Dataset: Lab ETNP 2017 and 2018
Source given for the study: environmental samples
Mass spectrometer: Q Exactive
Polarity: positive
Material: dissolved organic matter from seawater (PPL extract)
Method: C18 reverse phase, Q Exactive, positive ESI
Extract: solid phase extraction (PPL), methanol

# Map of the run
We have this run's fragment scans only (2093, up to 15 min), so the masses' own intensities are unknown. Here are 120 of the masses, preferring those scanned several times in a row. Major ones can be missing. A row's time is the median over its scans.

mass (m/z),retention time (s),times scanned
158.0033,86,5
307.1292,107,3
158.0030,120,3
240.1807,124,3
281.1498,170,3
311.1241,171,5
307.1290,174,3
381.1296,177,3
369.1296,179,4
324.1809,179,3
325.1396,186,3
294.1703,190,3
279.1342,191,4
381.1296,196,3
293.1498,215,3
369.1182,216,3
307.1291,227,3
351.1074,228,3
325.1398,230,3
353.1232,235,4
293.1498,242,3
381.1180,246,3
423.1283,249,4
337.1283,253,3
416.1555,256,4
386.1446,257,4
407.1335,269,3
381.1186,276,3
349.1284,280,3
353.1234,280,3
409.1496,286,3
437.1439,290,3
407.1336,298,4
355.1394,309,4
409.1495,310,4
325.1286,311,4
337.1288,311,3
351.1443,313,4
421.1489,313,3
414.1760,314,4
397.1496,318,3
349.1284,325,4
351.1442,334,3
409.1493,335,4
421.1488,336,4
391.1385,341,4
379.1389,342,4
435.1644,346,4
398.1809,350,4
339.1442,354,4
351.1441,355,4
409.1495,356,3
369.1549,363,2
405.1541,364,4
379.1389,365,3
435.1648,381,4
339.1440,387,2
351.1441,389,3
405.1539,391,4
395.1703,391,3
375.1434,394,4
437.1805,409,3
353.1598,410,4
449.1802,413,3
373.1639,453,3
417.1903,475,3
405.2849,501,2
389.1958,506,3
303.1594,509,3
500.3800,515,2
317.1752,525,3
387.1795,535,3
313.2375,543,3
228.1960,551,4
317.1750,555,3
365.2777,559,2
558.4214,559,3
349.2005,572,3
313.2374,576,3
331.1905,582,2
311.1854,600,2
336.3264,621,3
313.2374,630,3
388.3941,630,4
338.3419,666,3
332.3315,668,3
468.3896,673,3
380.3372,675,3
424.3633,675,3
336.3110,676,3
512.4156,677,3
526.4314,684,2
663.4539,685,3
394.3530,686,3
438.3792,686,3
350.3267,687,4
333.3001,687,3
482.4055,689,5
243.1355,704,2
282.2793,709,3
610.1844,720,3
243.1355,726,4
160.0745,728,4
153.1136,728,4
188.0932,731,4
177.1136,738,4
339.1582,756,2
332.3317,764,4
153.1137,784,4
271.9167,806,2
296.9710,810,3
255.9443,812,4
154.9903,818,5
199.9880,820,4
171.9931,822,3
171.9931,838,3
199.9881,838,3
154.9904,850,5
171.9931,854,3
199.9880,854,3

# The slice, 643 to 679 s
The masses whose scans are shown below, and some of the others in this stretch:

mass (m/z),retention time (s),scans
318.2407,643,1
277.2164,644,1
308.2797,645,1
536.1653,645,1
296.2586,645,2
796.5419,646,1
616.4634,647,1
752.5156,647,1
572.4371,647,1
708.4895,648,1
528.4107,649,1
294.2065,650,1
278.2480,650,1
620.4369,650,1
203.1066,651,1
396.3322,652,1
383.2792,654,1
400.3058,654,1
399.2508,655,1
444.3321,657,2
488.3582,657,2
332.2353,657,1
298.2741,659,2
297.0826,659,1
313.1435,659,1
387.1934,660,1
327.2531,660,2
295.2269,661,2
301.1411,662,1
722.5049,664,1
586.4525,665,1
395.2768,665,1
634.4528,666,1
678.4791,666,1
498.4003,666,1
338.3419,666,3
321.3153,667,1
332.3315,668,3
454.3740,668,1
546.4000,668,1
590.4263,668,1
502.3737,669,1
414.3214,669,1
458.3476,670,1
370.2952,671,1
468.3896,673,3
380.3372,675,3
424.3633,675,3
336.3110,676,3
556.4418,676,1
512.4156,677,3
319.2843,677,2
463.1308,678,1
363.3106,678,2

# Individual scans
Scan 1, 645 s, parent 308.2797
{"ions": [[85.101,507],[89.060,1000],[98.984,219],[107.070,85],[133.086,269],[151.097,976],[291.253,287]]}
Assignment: [M+NH4]+ of C16H34O4; a weak lead is 2-[2-(2-decoxyethoxy)ethoxy]ethanol, CCCCCCCCCCOCCOCCOCCO or something close to it. Likely class: Organooxygen compounds.
Annotated peaks:
85.101 C6H13+
107.070 C4H11O3+
151.097 C6H15O4+
291.253 C16H35O4+ loss of NH3

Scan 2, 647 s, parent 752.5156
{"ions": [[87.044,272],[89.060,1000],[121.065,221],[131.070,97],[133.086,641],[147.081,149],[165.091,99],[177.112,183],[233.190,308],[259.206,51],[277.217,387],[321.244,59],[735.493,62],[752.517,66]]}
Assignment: Tentatively CC(C)(C)CC(C)(C)c1ccc(OCCOCCOCCOCCOCCOCCOCCOCCOCCOCCOCCOCCO)cc1 (C38H70O13, [M+NH4]+). Likely class: Benzene and substituted derivatives.
Possible structures for C38H70O13 [M+NH4]+ (probability):
CC(C)(C)CC(C)(C)c1ccc(OCCOCCOCCOCCOCCOCCOCCOCCOCCOCCOCCOCCO)cc1, p=0.59
CCCCCCCCc1ccc(OCCOCCOCCOCCOCCOCCOCCOCCOCCOCCOCCOCCO)cc1, p=0.08
not listed, p=0.33
Annotated peaks:
87.044 C4H7O2+
89.060 C4H9O2+
121.065 C8H9O+
131.070 C6H11O3+
133.086 C6H13O3+
147.081 C10H11O+
165.091 C10H13O2+
177.112 C8H17O4+
233.190 C16H25O+
259.206 C18H27O+
277.217 C18H29O2+
752.517 C38H74NO13+ precursor

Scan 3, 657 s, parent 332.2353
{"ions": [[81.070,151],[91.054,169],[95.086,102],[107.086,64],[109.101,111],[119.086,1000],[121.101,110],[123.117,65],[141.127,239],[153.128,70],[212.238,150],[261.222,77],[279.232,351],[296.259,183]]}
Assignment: Precursor loses HCl to 296.259. Fragments with one fitting formula: 153.128 C10H17O+, 141.127 C9H17O+, 123.117 C9H15+, 121.101 C9H13+, 119.086 C9H11+, 109.101 C8H13+, 107.086 C8H11+, 95.086 C7H11+, 91.054 C7H7+, 81.070 C6H9+.

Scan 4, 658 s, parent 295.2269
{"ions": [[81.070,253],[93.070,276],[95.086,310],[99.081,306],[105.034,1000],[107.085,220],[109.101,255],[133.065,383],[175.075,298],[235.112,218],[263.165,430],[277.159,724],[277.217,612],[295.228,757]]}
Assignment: Likely formula C18H30O3 ([M+H]+, ion C18H31O3+).
Annotated peaks:
81.070 C6H9+
93.070 C7H9+
95.086 C7H11+
99.081 C6H11O+
105.034 C7H5O+
107.085 C8H11+
109.101 C8H13+
133.065 C9H9O+
277.217 C18H29O2+ loss of H2O
295.228 C18H31O3+ precursor

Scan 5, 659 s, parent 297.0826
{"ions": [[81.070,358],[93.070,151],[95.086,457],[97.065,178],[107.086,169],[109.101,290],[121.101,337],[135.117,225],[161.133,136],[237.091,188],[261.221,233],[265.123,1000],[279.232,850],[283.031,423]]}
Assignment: Likely metal adduct ion. A better scan would help confirm this.

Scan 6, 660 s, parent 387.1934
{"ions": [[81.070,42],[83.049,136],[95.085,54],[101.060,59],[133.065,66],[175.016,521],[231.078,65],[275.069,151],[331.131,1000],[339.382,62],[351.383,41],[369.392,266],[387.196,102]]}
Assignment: Likely formula C21H26N2O5 ([M+H]+, ion C21H27N2O5+).

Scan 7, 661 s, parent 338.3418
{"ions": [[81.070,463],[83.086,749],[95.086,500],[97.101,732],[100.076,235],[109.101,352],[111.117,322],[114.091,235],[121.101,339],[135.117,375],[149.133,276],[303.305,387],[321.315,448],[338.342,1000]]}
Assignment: Likely formula C22H43NO ([M+H]+, ion C22H44NO+). Likely class: Fatty Acyls.
Annotated peaks:
81.070 C6H9+
83.086 C6H11+
95.086 C7H11+
97.101 C7H13+
100.076 C5H10NO+
109.101 C8H13+
111.117 C8H15+
114.091 C6H12NO+
121.101 C9H13+
135.117 C10H15+
149.133 C11H17+
303.305 C22H39+ loss of H2O + NH3
321.315 C22H41O+ loss of NH3
338.342 C22H44NO+ precursor

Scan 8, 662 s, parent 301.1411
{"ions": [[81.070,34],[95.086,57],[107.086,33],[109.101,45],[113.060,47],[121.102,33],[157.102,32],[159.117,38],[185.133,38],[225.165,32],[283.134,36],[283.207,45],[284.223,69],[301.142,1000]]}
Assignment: Tentative composition C16H22NaO4+.
Annotated peaks:
81.070 C6H9+
95.086 C7H11+
107.086 C8H11+
109.101 C8H13+
113.060 C6H9O2+
121.102 C9H13+
157.102 C12H13+
159.117 C12H15+
185.133 C14H17+
301.142 C16H22NaO4+ precursor

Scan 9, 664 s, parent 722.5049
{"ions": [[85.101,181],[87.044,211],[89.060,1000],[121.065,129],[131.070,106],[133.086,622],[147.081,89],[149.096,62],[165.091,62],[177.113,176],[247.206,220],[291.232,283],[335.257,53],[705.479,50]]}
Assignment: [M+NH4]+ of C37H68O12; a weak lead is CCCCCCCCCc1ccc(OCCOCCOCCOCCOCCOCCOCCOCCOCCOCCOCCO)cc1 or something close to it. Likely class: Phenol ethers.
Possible structures for C37H68O12 [M+NH4]+ (probability):
CCCCCCCCCc1ccc(OCCOCCOCCOCCOCCOCCOCCOCCOCCOCCOCCO)cc1, p=0.37
CCCCCCC(C)(C)c1ccc(OCCOCCOCCOCCOCCOCCOCCOCCOCCOCCOCCO)cc1, p=0.11
CCC(C)CCC(CC)c1ccc(OCCOCCOCCOCCOCCOCCOCCOCCOCCOCCOCCO)cc1, p=0.06
not listed, p=0.46
Annotated peaks:
85.101 C6H13+
87.044 C4H7O2+
89.060 C4H9O2+
121.065 C8H9O+
131.070 C6H11O3+
133.086 C6H13O3+
147.081 C10H11O+
149.096 C10H13O+
165.091 C10H13O2+
177.113 C8H17O4+
247.206 C17H27O+
291.232 C19H31O2+
705.479 C37H69O12+ loss of NH3

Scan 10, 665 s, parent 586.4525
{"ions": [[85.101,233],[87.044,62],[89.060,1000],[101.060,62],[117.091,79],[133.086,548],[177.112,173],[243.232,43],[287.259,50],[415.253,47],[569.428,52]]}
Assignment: Likely CCCCCCCCCCCOCCOCCOCCOCCOCCOCCOCCOCCOCCO or a close isomer (C29H60O10, [M+NH4]+). Likely class: Organooxygen compounds.
Annotated peaks:
85.101 C6H13+
87.044 C4H7O2+
89.060 C4H9O2+
101.060 C5H9O2+
117.091 C6H13O2+
133.086 C6H13O3+
177.112 C8H17O4+
243.232 C15H31O2+
287.259 C17H35O3+
415.253 C18H39O10+
569.428 C29H61O10+ loss of NH3

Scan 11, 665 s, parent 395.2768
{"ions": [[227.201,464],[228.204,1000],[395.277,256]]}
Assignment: Ion formula C21H40NaO5+; adduct and structure open. A better scan would help confirm this.

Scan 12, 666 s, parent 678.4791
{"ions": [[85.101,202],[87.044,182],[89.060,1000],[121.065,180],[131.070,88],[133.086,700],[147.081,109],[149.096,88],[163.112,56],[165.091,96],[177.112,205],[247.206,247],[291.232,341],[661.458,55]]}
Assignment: [M+NH4]+ of C35H64O11; a weak lead is CCCCCCCCCc1ccc(OCCOCCOCCOCCOCCOCCOCCOCCOCCOCCO)cc1 or something close to it. Likely class: Phenol ethers.
Possible structures for C35H64O11 [M+NH4]+ (probability):
CCCCCCCCCc1ccc(OCCOCCOCCOCCOCCOCCOCCOCCOCCOCCO)cc1, p=0.18
CCCCCCC(C)(C)c1ccc(OCCOCCOCCOCCOCCOCCOCCOCCOCCOCCO)cc1, p=0.14
CC(C)CC(C)CC(C)c1ccc(OCCOCCOCCOCCOCCOCCOCCOCCOCCOCCO)cc1, p=0.06
not listed, p=0.62
Annotated peaks:
85.101 C6H13+
87.044 C4H7O2+
89.060 C4H9O2+
121.065 C8H9O+
131.070 C6H11O3+
133.086 C6H13O3+
147.081 C10H11O+
149.096 C10H13O+
163.112 C11H15O+
165.091 C10H13O2+
177.112 C8H17O4+
247.206 C17H27O+
291.232 C19H31O2+

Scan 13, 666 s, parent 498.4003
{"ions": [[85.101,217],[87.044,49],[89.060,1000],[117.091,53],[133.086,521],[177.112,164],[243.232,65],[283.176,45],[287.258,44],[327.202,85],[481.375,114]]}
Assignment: [M+NH4]+ of C25H52O8; a weak lead is CCCCCCCCCCCOCCOCCOCCOCCOCCOCCOCCO or something close to it. Likely class: Organooxygen compounds.
Annotated peaks:
85.101 C6H13+
87.044 C4H7O2+
89.060 C4H9O2+
117.091 C6H13O2+
133.086 C6H13O3+
177.112 C8H17O4+
243.232 C15H31O2+
283.176 C12H27O7+
327.202 C14H31O8+
481.375 C25H53O8+ loss of NH3

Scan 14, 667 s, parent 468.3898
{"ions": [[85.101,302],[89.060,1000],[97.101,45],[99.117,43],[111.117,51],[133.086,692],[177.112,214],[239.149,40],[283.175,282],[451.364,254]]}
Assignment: Likely formula C24H50O7 ([M+NH4]+, ion C24H54NO7+). Likely class: Organooxygen compounds.
Possible structures for C24H50O7 [M+NH4]+ (probability):
Hexaethylene glycol monododecyl ether, CCCCCCCCCCCCOCCOCCOCCOCCOCCOCCO, p=0.38
CCCCCCCCCCC(C)OCCOCCOCCOCCOCCOCCO (in silico), p=0.05
not listed, p=0.57
Annotated peaks:
85.101 C6H13+
97.101 C7H13+
99.117 C7H15+
111.117 C8H15+
239.149 C10H23O6+
283.175 C12H27O7+
451.364 C24H51O7+ loss of NH3

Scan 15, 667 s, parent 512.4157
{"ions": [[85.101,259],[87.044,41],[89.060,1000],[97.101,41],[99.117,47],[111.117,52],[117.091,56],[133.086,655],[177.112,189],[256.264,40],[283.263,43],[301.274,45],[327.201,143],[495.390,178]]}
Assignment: Likely Dodecylheptaglycol, CCCCCCCCCCCCOCCOCCOCCOCCOCCOCCOCCO or a close isomer (C26H54O8, [M+NH4]+). Likely class: Organooxygen compounds.
Annotated peaks:
85.101 C6H13+
87.044 C4H7O2+
89.060 C4H9O2+
97.101 C7H13+
99.117 C7H15+
111.117 C8H15+
117.091 C6H13O2+
133.086 C6H13O3+
177.112 C8H17O4+
256.264 C16H34NO+
327.201 C14H31O8+
495.390 C26H55O8+ loss of NH3

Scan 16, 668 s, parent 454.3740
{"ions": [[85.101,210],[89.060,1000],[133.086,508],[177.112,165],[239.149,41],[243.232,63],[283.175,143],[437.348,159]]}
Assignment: [M+NH4]+ of C23H48O7; a weak lead is CCCCCCCCCCCOCCOCCOCCOCCOCCOCCO or something close to it. Likely class: Organooxygen compounds.
Annotated peaks:
85.101 C6H13+
89.060 C4H9O2+
133.086 C6H13O3+
177.112 C8H17O4+
239.149 C10H23O6+
243.232 C15H31O2+
283.175 C12H27O7+
437.348 C23H49O7+ loss of NH3

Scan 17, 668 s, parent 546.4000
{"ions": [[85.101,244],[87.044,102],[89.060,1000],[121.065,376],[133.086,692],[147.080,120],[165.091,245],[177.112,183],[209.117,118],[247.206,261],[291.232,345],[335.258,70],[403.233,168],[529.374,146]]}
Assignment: [M+NH4]+ of C29H52O8; a weak lead is CCCCCCCCCc1ccc(OCCOCCOCCOCCOCCOCCOCCO)cc1 or something close to it. Likely class: Benzene and substituted derivatives.
Possible structures for C29H52O8 [M+NH4]+ (probability):
CCCCCCCCCc1ccc(OCCOCCOCCOCCOCCOCCOCCO)cc1, p=0.22
CCCCCCC(C)(C)c1ccc(OCCOCCOCCOCCOCCOCCOCCO)cc1, p=0.18
not listed, p=0.60
Annotated peaks:
85.101 C6H13+
87.044 C4H7O2+
121.065 C8H9O+
147.080 C10H11O+
165.091 C10H13O2+
209.117 C12H17O3+
247.206 C17H27O+
291.232 C19H31O2+
403.233 C20H35O8+
529.374 C29H53O8+ loss of NH3

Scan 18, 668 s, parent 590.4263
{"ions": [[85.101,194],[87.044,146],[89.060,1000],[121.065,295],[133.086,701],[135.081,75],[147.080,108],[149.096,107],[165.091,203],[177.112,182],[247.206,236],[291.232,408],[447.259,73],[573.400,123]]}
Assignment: [M+NH4]+ of C31H56O9; a weak lead is CCCCCCCCCc1ccc(OCCOCCOCCOCCOCCOCCOCCOCCO)cc1 or something close to it. Likely class: Phenol ethers.
Possible structures for C31H56O9 [M+NH4]+ (probability):
CCCCCCCCCc1ccc(OCCOCCOCCOCCOCCOCCOCCOCCO)cc1, p=0.30
CCCCCCC(C)(C)c1ccc(OCCOCCOCCOCCOCCOCCOCCOCCO)cc1, p=0.20
not listed, p=0.50
Annotated peaks:
85.101 C6H13+
87.044 C4H7O2+
121.065 C8H9O+
135.081 C9H11O+
147.080 C10H11O+
149.096 C10H13O+
165.091 C10H13O2+
247.206 C17H27O+
291.232 C19H31O2+
447.259 C22H39O9+
573.400 C31H57O9+ loss of NH3

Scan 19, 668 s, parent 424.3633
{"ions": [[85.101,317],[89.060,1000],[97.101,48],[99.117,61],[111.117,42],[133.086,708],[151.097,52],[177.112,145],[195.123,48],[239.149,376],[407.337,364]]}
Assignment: Likely Laureth-5, CCCCCCCCCCCCOCCOCCOCCOCCOCCO or a close isomer (C22H46O6, [M+NH4]+). Likely class: Organooxygen compounds.
Annotated peaks:
85.101 C6H13+
97.101 C7H13+
99.117 C7H15+
111.117 C8H15+
151.097 C6H15O4+
195.123 C8H19O5+
239.149 C10H23O6+
407.337 C22H47O6+ loss of NH3

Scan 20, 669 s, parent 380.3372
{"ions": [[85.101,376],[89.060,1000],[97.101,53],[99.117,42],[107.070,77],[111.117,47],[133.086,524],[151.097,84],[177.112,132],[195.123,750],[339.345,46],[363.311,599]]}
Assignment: Likely 3,6,9,12-Tetraoxatetracosan-1-ol, CCCCCCCCCCCCOCCOCCOCCOCCO or a close isomer (C20H42O5, [M+NH4]+). Likely class: Organooxygen compounds.
Annotated peaks:
85.101 C6H13+
97.101 C7H13+
99.117 C7H15+
107.070 C4H11O3+
111.117 C8H15+
151.097 C6H15O4+
195.123 C8H19O5+
363.311 C20H43O5+ loss of NH3

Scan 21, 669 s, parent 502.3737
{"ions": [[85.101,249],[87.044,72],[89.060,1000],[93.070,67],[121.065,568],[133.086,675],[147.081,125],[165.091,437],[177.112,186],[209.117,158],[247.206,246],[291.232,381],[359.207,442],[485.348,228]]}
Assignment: Likely formula C27H48O7 ([M+NH4]+, ion C27H52NO7+). Likely class: Benzene and substituted derivatives.
Possible structures for C27H48O7 [M+NH4]+ (probability):
CCCCCCC(C)(C)c1ccc(OCCOCCOCCOCCOCCOCCO)cc1, p=0.21
CCCCCCCCCc1ccc(OCCOCCOCCOCCOCCOCCO)cc1, p=0.14
not listed, p=0.65
Annotated peaks:
85.101 C6H13+
87.044 C4H7O2+
93.070 C7H9+
121.065 C8H9O+
147.081 C10H11O+
165.091 C10H13O2+
209.117 C12H17O3+
247.206 C17H27O+
359.207 C18H31O7+
485.348 C27H49O7+ loss of NH3

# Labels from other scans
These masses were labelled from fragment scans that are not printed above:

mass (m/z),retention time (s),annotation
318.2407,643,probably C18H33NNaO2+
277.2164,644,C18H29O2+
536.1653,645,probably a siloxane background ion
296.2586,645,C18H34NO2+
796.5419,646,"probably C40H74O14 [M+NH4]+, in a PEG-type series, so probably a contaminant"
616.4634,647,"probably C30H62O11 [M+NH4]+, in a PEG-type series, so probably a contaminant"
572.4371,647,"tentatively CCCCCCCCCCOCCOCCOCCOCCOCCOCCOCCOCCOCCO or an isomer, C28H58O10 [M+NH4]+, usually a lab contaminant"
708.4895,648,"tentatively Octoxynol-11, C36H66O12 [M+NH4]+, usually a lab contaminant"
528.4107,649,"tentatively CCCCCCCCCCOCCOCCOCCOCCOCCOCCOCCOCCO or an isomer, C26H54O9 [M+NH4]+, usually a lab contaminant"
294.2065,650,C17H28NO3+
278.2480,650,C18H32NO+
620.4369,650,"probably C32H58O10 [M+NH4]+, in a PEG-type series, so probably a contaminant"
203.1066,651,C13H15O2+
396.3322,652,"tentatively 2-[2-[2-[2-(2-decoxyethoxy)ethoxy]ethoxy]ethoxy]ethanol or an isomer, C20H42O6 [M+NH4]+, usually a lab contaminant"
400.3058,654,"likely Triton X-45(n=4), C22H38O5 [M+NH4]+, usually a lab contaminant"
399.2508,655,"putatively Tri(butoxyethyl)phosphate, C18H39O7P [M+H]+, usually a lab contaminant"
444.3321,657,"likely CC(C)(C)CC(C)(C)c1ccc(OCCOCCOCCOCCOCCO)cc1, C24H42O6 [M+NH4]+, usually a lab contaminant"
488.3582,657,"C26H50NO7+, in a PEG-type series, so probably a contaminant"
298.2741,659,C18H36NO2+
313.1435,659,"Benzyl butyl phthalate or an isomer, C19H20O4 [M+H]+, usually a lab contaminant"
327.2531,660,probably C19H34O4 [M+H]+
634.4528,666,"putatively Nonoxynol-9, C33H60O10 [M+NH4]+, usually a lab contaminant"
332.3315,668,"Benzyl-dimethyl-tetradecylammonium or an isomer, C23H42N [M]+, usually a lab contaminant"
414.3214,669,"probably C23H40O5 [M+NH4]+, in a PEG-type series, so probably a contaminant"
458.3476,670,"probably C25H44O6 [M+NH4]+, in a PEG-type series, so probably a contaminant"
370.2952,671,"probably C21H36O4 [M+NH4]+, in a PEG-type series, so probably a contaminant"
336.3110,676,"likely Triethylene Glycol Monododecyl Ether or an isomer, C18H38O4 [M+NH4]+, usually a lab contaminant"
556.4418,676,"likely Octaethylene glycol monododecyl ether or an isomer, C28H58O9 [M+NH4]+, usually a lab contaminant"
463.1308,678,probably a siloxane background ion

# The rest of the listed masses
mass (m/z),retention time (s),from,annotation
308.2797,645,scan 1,"tentatively 2-[2-(2-decoxyethoxy)ethoxy]ethanol or an isomer, C16H34O4 [M+NH4]+, usually a lab contaminant"
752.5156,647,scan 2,"tentatively CC(C)(C)CC(C)(C)c1ccc(OCCOCCOCCOCCOCCOCCOCCOCCOCCOCCOCCOCCO)cc1, C38H70O13 [M+NH4]+, usually a lab contaminant"
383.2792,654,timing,"probably [M+H]+ of the molecule that gives 400.3058 (likely Triton X-45(n=4)), usually a lab contaminant"
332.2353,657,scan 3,unknown
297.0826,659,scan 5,probably a metal adduct ion
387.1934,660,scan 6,probably C21H26N2O5 [M+H]+
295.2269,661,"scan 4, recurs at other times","probably C18H30O3 [M+H]+ (perhaps background, or a peak's tail)"
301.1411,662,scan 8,tentatively C16H22NaO4+
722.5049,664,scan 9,"tentatively CCCCCCCCCc1ccc(OCCOCCOCCOCCOCCOCCOCCOCCOCCOCCOCCO)cc1 or an isomer, C37H68O12 [M+NH4]+, usually a lab contaminant"
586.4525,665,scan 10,"likely CCCCCCCCCCCOCCOCCOCCOCCOCCOCCOCCOCCOCCO or an isomer, C29H60O10 [M+NH4]+, usually a lab contaminant"
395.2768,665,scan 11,probably C21H40NaO5+
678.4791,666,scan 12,"tentatively CCCCCCCCCc1ccc(OCCOCCOCCOCCOCCOCCOCCOCCOCCOCCO)cc1 or an isomer, C35H64O11 [M+NH4]+, usually a lab contaminant"
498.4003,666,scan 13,"tentatively CCCCCCCCCCCOCCOCCOCCOCCOCCOCCOCCO or an isomer, C25H52O8 [M+NH4]+, usually a lab contaminant"
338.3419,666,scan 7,probably C22H43NO [M+H]+
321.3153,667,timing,probably [M+H-NH3]+ of the molecule that gives 338.3419 (C22H43NO)
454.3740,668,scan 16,"tentatively CCCCCCCCCCCOCCOCCOCCOCCOCCOCCO or an isomer, C23H48O7 [M+NH4]+, usually a lab contaminant"
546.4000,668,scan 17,"tentatively CCCCCCCCCc1ccc(OCCOCCOCCOCCOCCOCCOCCO)cc1 or an isomer, C29H52O8 [M+NH4]+, usually a lab contaminant"
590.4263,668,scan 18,"tentatively CCCCCCCCCc1ccc(OCCOCCOCCOCCOCCOCCOCCOCCO)cc1 or an isomer, C31H56O9 [M+NH4]+, usually a lab contaminant"
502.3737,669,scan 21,"probably C27H48O7 [M+NH4]+, in a PEG-type series, so probably a contaminant"
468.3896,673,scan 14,"probably C24H50O7 [M+NH4]+, in a PEG-type series, so probably a contaminant"
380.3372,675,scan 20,"likely 3,6,9,12-Tetraoxatetracosan-1-ol or an isomer, C20H42O5 [M+NH4]+, usually a lab contaminant"
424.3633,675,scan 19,"likely Laureth-5 or an isomer, C22H46O6 [M+NH4]+, usually a lab contaminant"
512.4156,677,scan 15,"likely Dodecylheptaglycol or an isomer, C26H54O8 [M+NH4]+, usually a lab contaminant"
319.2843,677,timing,"probably [M+H]+ of the molecule that gives 336.3110 (likely Triethylene Glycol Monododecyl Ether or an isomer), usually a lab contaminant"
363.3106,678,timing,"probably [M+H]+ of the molecule that gives 380.3372 (likely 3,6,9,12-Tetraoxatetracosan-1-ol or an isomer), usually a lab contaminant"

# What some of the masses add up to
- At 654 s, 2 masses probably come from one molecule, likely Triton X-45(n=4) (C22H38O5), usually a lab contaminant: 400.3058 [M+NH4]+ and 383.2792 [M+H]+.
- At 666 s, 2 masses probably come from one molecule, C22H43NO: 338.3419 [M+H]+ and 321.3153 [M+H-NH3]+.
- At 675 s, 2 masses probably come from one molecule, likely 3,6,9,12-Tetraoxatetracosan-1-ol or an isomer (C20H42O5), usually a lab contaminant: 380.3372 [M+NH4]+ and 363.3106 [M+H]+.
- At 676 s, 2 masses probably come from one molecule, likely Triethylene Glycol Monododecyl Ether or an isomer (C18H38O4), usually a lab contaminant: 336.3110 [M+NH4]+ and 319.2843 [M+H]+.